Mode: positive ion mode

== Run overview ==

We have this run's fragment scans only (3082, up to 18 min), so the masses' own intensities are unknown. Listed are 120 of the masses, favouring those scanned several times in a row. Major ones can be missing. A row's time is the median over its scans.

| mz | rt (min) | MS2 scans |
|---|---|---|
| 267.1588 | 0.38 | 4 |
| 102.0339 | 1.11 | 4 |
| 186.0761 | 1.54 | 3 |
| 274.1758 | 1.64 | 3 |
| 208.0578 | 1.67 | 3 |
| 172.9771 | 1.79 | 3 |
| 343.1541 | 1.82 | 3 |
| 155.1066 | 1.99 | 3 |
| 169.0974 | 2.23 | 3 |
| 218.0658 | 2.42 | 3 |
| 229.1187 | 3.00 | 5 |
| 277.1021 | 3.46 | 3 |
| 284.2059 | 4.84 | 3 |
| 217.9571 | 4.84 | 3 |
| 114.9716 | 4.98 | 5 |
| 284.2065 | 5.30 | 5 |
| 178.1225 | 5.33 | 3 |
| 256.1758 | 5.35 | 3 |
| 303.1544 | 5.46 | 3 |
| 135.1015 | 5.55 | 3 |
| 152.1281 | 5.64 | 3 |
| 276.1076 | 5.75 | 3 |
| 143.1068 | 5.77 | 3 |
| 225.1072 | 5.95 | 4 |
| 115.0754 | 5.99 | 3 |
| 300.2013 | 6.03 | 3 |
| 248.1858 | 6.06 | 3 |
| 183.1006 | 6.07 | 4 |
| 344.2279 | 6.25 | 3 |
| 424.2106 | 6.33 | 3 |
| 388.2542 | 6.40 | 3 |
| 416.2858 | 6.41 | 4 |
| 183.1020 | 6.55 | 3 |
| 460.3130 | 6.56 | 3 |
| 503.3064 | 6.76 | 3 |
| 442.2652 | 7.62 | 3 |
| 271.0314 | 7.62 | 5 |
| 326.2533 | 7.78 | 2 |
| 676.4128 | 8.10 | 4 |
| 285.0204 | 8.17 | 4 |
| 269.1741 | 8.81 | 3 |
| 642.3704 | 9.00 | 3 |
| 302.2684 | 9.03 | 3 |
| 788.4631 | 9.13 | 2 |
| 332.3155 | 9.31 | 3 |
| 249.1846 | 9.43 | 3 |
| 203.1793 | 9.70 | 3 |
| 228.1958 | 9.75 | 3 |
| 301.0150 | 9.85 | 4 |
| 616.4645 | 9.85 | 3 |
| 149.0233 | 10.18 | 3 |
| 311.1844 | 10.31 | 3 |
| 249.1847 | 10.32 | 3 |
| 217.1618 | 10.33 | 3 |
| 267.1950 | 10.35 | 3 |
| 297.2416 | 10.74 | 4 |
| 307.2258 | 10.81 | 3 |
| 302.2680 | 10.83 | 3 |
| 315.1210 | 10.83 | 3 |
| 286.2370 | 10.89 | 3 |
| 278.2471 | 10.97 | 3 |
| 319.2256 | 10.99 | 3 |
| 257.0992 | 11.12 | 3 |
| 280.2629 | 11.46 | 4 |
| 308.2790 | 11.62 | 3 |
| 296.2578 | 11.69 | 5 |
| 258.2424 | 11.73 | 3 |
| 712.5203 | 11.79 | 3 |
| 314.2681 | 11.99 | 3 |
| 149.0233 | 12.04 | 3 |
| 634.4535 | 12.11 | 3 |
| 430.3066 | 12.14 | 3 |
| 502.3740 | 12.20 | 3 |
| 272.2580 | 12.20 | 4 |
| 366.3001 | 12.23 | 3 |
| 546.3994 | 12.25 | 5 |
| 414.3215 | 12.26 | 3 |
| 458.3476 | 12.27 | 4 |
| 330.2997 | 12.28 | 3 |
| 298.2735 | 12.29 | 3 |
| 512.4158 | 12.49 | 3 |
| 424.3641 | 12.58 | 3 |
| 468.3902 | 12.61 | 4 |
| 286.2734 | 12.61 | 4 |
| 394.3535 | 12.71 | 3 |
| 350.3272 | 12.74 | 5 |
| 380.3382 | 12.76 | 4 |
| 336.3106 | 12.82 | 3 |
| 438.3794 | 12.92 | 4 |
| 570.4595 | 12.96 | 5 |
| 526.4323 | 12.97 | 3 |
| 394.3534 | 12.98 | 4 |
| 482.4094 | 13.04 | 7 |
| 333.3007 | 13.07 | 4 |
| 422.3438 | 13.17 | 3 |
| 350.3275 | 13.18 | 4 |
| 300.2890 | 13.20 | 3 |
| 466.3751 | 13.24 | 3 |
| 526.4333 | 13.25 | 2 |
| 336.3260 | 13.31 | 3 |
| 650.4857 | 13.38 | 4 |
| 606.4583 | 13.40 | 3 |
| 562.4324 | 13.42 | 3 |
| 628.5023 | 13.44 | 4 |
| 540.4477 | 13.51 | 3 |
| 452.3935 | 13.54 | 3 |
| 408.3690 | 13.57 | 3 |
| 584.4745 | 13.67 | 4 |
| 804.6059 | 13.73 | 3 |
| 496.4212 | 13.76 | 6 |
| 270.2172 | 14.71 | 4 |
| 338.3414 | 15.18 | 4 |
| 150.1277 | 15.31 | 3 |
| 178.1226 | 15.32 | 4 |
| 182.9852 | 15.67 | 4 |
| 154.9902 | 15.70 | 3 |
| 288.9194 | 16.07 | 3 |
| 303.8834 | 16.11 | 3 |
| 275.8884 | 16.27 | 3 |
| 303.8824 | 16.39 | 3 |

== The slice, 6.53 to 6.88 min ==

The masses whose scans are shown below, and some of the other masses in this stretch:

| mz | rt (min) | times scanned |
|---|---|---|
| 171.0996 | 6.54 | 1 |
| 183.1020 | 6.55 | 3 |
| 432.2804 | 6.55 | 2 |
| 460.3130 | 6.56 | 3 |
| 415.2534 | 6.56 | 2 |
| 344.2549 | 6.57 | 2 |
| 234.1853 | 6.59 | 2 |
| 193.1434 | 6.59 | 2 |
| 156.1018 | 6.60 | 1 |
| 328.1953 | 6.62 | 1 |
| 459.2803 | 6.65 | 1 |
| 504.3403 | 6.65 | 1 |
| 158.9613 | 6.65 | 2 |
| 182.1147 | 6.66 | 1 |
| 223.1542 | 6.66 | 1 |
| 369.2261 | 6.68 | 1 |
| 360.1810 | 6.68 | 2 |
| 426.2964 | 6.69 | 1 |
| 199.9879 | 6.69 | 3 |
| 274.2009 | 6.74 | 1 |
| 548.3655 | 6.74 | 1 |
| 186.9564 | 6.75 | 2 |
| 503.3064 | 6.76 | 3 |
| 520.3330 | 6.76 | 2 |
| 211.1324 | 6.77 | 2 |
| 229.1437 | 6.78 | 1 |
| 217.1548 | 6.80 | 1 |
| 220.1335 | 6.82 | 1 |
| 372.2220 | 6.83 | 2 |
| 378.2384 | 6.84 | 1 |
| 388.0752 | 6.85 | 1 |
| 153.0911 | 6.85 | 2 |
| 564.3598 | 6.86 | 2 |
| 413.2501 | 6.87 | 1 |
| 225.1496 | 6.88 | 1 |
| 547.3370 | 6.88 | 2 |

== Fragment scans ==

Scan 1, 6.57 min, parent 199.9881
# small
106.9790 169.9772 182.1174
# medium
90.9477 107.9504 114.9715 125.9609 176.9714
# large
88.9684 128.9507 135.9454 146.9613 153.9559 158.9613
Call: Reads as inorganic or metal-containing ion.

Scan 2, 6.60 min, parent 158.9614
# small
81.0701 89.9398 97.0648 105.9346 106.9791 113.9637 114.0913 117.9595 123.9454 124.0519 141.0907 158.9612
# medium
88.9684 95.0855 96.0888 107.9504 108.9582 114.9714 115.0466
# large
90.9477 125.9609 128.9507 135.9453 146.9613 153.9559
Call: Reads as salt cluster ion.

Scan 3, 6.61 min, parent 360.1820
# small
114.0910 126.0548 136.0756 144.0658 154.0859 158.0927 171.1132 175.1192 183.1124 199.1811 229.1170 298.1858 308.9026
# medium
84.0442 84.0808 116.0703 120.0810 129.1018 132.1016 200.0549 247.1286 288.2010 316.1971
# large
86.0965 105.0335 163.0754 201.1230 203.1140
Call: Ion formula probably C20H26NO5+. A better scan would help confirm this.
Fragment ions: 200.0549 = C8H10NO5+ (C12H16 lost); 163.0754 = C10H11O2+ (C10H15NO3 lost); 105.0335 = C7H5O+

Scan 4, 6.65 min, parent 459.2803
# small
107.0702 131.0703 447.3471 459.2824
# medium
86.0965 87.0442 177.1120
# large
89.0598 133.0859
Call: [M+H]+ of C20H42O11: decaethylene glycol, OCCOCCOCCOCCOCCOCCOCCOCCOCCOCCO. Likely class: Organooxygen compounds.
Fragment ions: 459.2824 = C20H43O11+ precursor; 177.1120 = C8H17O4+; 133.0859 = C6H13O3+; 89.0598 = C4H9O2+; 87.0442 = C4H7O2+
Structure candidates for C20H42O11 [M+H]+, most likely first: decaethylene glycol, OCCOCCOCCOCCOCCOCCOCCOCCOCCOCCO (91%); not listed (9%)

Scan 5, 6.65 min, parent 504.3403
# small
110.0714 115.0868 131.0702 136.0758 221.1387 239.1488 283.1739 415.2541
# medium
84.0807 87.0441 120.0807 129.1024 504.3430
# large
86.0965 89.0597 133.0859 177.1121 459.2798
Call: Composition C22H50NO11+; not identified further.
Fragment ions: 504.3430 = C22H50NO11+ precursor; 459.2798 = C20H43O11+ (C2H7N lost); 221.1387 = C10H21O5+; 177.1121 = C8H17O4+; 133.0859 = C6H13O3+; 131.0702 = C6H11O3+; 89.0597 = C4H9O2+; 87.0441 = C4H7O2+

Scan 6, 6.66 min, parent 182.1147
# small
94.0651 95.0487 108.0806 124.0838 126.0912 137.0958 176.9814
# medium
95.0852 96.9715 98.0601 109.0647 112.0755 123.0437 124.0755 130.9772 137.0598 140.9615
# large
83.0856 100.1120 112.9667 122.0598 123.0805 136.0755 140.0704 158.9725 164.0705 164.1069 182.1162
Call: Ion formula probably C8H17NNaO2+. Another ion of the same compound would help confirm this.

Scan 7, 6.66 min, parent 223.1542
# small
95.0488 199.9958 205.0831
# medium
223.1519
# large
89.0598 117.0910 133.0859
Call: [M+H]+ of C10H22O5; best candidate, uncertain: 3,6,9,12-Tetraoxatetradecan-1-ol, CCOCCOCCOCCOCCO. Likely class: Organooxygen compounds.
Fragment ions: 223.1519 = C10H23O5+ precursor; 133.0859 = C6H13O3+ (C4H10O2 lost); 117.0910 = C6H13O2+ (C4H10O3 lost); 89.0598 = C4H9O2+ (C6H14O3 lost)
Structure candidates for C10H22O5 [M+H]+, most likely first: 3,6,9,12-Tetraoxatetradecan-1-ol, CCOCCOCCOCCOCCO (56%); not listed (44%)

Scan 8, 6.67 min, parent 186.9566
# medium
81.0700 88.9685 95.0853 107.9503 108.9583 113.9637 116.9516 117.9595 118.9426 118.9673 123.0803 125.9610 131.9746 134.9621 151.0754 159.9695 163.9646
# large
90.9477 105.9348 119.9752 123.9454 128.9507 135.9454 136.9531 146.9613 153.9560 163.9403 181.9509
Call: Reads as inorganic or metal-containing ion.

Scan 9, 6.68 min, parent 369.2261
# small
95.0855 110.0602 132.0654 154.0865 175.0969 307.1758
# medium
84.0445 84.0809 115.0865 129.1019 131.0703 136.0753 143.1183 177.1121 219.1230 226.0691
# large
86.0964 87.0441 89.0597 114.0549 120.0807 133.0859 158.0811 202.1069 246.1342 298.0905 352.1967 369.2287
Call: Fragments with one fitting formula: 143.1183 C7H15N2O+, 120.0807 C8H10N+, 115.0865 C5H11N2O+, 114.0549 C5H8NO2+, 89.0597 C4H9O2+, 87.0441 C4H7O2+, 86.0964 C5H12N+, 84.0809 C5H10N+, 84.0445 C4H6NO+. Tentative formulas, best first: C16H29N6O4+, score 0.25.

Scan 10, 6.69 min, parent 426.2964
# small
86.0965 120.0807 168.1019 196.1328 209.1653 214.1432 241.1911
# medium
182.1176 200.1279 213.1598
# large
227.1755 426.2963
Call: Ion formula probably C22H40N3O5+.
Fragment ions: 426.2963 = C22H40N3O5+ precursor; 241.1911 = C13H25N2O2+ (C9H15NO3 lost); 227.1755 = C12H23N2O2+ (C10H17NO3 lost); 214.1432 = C11H20NO3+; 213.1598 = C11H21N2O2+; 200.1279 = C10H18NO3+; 196.1328 = C11H18NO2+; 182.1176 = C10H16NO2+; 86.0965 = C5H12N+

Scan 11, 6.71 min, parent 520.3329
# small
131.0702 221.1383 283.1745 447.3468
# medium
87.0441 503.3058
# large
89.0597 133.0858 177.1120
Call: [M+NH4]+ of undecaethylene glycol (C22H46O12); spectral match. OCCOCCOCCOCCOCCOCCOCCOCCOCCOCCOCCO. Compound class: Organooxygen compounds.
Fragment ions: 503.3058 = C22H47O12+ (NH3 lost); 221.1383 = C10H21O5+; 177.1120 = C8H17O4+; 133.0858 = C6H13O3+; 131.0702 = C6H11O3+; 89.0597 = C4H9O2+; 87.0441 = C4H7O2+

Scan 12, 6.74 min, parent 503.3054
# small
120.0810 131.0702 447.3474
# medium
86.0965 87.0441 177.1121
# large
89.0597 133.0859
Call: Elutes with scan 11, and the two masses fit one molecule, C22H46O12, as [M+NH4]+ there and [M+H]+ here. [M+H]+ of undecaethylene glycol (C22H46O12); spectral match. OCCOCCOCCOCCOCCOCCOCCOCCOCCOCCOCCO.
Fragment ions: 177.1121 = C8H17O4+; 133.0859 = C6H13O3+; 131.0702 = C6H11O3+; 89.0597 = C4H9O2+; 87.0441 = C4H7O2+

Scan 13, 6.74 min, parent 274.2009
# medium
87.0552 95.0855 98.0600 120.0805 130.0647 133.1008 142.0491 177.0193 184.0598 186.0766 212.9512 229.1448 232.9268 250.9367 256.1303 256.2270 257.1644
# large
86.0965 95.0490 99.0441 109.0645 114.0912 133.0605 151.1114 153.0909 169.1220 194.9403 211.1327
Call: Fragments with one fitting formula: 95.0855 C7H11+, 86.0965 C5H12N+. Tentative formulas, best first: C14H28NO4+, score 0.20.

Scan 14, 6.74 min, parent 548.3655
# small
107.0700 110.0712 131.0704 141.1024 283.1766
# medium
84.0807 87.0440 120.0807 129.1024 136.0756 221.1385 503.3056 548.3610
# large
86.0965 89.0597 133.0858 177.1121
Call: Composition C24H54NO12+; not identified further. Likely class: Organooxygen compounds.
Fragment ions: 548.3610 = C24H54NO12+ precursor; 503.3056 = C22H47O12+ (C2H7N lost); 221.1385 = C10H21O5+; 177.1121 = C8H17O4+; 133.0858 = C6H13O3+; 89.0597 = C4H9O2+; 87.0440 = C4H7O2+

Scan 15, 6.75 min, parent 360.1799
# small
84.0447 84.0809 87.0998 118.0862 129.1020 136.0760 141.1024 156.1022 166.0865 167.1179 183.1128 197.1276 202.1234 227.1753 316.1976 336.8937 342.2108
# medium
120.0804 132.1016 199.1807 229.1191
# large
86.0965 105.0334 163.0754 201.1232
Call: Composition C20H26NO5+; not identified further. A better scan would help confirm this.
Fragment ions: 163.0754 = C10H11O2+ (C10H15NO3 lost); 105.0334 = C7H5O+

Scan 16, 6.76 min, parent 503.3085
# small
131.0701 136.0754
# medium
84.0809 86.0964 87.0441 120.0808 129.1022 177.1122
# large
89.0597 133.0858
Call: Comes out with scan 11, and the two masses fit one molecule, C22H46O12, as [M+NH4]+ there and [M+H]+ here. [M+H]+, C22H46O12, OCCOCCOCCOCCOCCOCCOCCOCCOCCOCCOCCO, undecaethylene glycol [level 2] A positional isomer or stereoisomer could give the same spectrum. Class: Organooxygen compounds.
Fragment ions: 177.1122 = C8H17O4+; 133.0858 = C6H13O3+; 131.0701 = C6H11O3+; 89.0597 = C4H9O2+; 87.0441 = C4H7O2+

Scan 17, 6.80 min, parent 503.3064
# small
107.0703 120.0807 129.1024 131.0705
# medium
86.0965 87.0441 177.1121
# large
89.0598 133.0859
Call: Appears at about the same time as scan 11, and the two masses fit one molecule, C22H46O12, as [M+NH4]+ there and [M+H]+ here. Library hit: undecaethylene glycol; C22H46O12; [M+H]+; C(COCCOCCOCCOCCOCCOCCO)OCCOCCOCCOCCO.
Fragment ions: 177.1121 = C8H17O4+; 133.0859 = C6H13O3+; 131.0705 = C6H11O3+; 107.0703 = C4H11O3+; 89.0598 = C4H9O2+; 87.0441 = C4H7O2+

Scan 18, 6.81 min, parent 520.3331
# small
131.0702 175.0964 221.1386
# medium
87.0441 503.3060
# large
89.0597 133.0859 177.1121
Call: C22H46O12, seen as [M+NH4]+. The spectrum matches undecaethylene glycol, OCCOCCOCCOCCOCCOCCOCCOCCOCCOCCOCCO (MSI level 2).
Fragment ions: 503.3060 = C22H47O12+ (NH3 lost); 221.1386 = C10H21O5+; 177.1121 = C8H17O4+; 175.0964 = C8H15O4+; 133.0859 = C6H13O3+; 131.0702 = C6H11O3+; 89.0597 = C4H9O2+; 87.0441 = C4H7O2+

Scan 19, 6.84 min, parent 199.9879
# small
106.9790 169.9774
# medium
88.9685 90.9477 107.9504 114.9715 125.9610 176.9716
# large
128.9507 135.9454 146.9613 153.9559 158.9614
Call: Reads as inorganic or metal-containing ion.

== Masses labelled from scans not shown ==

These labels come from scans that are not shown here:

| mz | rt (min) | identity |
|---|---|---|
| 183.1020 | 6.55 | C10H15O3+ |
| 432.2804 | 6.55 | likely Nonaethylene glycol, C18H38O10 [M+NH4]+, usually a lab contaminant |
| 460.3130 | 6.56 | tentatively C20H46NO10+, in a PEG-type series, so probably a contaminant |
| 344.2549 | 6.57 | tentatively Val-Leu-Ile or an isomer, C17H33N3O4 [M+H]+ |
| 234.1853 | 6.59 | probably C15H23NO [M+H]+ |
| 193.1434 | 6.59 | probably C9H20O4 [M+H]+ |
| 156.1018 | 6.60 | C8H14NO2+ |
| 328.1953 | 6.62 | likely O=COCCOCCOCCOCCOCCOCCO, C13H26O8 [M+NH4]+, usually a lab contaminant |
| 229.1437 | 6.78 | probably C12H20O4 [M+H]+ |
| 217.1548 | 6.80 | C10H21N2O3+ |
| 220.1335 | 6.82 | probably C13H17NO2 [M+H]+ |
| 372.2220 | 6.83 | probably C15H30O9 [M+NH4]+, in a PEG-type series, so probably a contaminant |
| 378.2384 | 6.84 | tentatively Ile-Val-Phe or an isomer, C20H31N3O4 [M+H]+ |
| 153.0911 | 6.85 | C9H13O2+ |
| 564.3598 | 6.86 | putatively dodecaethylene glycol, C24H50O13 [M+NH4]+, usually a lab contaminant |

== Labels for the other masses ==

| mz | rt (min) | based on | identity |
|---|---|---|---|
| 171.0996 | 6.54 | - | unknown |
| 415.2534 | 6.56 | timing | probably [M+H]+ of the molecule that gives 432.2804 (likely Nonaethylene glycol), usually a lab contaminant |
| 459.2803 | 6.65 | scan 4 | decaethylene glycol, C20H42O11 [M+H]+, usually a lab contaminant |
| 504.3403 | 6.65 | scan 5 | C22H50NO11+, in a PEG-type series, so probably a contaminant |
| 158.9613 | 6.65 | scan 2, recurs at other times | probably a salt cluster ion (perhaps background, or a peak's tail) |
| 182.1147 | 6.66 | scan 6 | tentatively C8H17NNaO2+ |
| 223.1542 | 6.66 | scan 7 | tentatively 3,6,9,12-Tetraoxatetradecan-1-ol, C10H22O5 [M+H]+, usually a lab contaminant |
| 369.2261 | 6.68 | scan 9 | unknown |
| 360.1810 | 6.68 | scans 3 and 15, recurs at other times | tentatively C20H26NO5+ (perhaps background, or a peak's tail) |
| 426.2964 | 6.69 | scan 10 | tentatively C22H40N3O5+ |
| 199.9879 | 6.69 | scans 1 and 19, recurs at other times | probably an inorganic or metal-containing ion (perhaps background, or a peak's tail) |
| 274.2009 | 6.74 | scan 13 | unknown |
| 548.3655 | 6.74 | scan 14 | C24H54NO12+, in a PEG-type series, so probably a contaminant |
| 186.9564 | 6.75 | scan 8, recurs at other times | probably an inorganic or metal-containing ion (perhaps background, or a peak's tail) |
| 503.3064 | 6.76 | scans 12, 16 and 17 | putatively undecaethylene glycol, C22H46O12 [M+H]+, usually a lab contaminant |
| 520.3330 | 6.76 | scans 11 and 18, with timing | probably [M+NH4]+ of the molecule that gives 503.3064 (putatively undecaethylene glycol), usually a lab contaminant |
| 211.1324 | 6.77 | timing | probably [M+H-H2O]+ of the molecule that gives 229.1437 (C12H20O4) |
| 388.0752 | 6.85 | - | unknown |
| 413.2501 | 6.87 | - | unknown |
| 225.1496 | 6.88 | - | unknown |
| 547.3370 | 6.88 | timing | probably [M+H]+ of the molecule that gives 564.3598 (putatively dodecaethylene glycol), usually a lab contaminant |

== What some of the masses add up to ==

- At 6.55 min, 2 masses probably come from one molecule, likely Nonaethylene glycol (C18H38O10), usually a lab contaminant: 432.2804 [M+NH4]+ and 415.2534 [M+H]+.
- At 6.76 min, 2 masses probably come from one molecule, putatively undecaethylene glycol (C22H46O12), usually a lab contaminant: 503.3064 [M+H]+ and 520.3330 [M+NH4]+.
- At 6.78 min, 2 masses probably come from one molecule, C12H20O4: 229.1437 [M+H]+ and 211.1324 [M+H-H2O]+.
- At 6.86 min, 2 masses probably come from one molecule, putatively dodecaethylene glycol (C24H50O13), usually a lab contaminant: 564.3598 [M+NH4]+ and 547.3370 [M+H]+.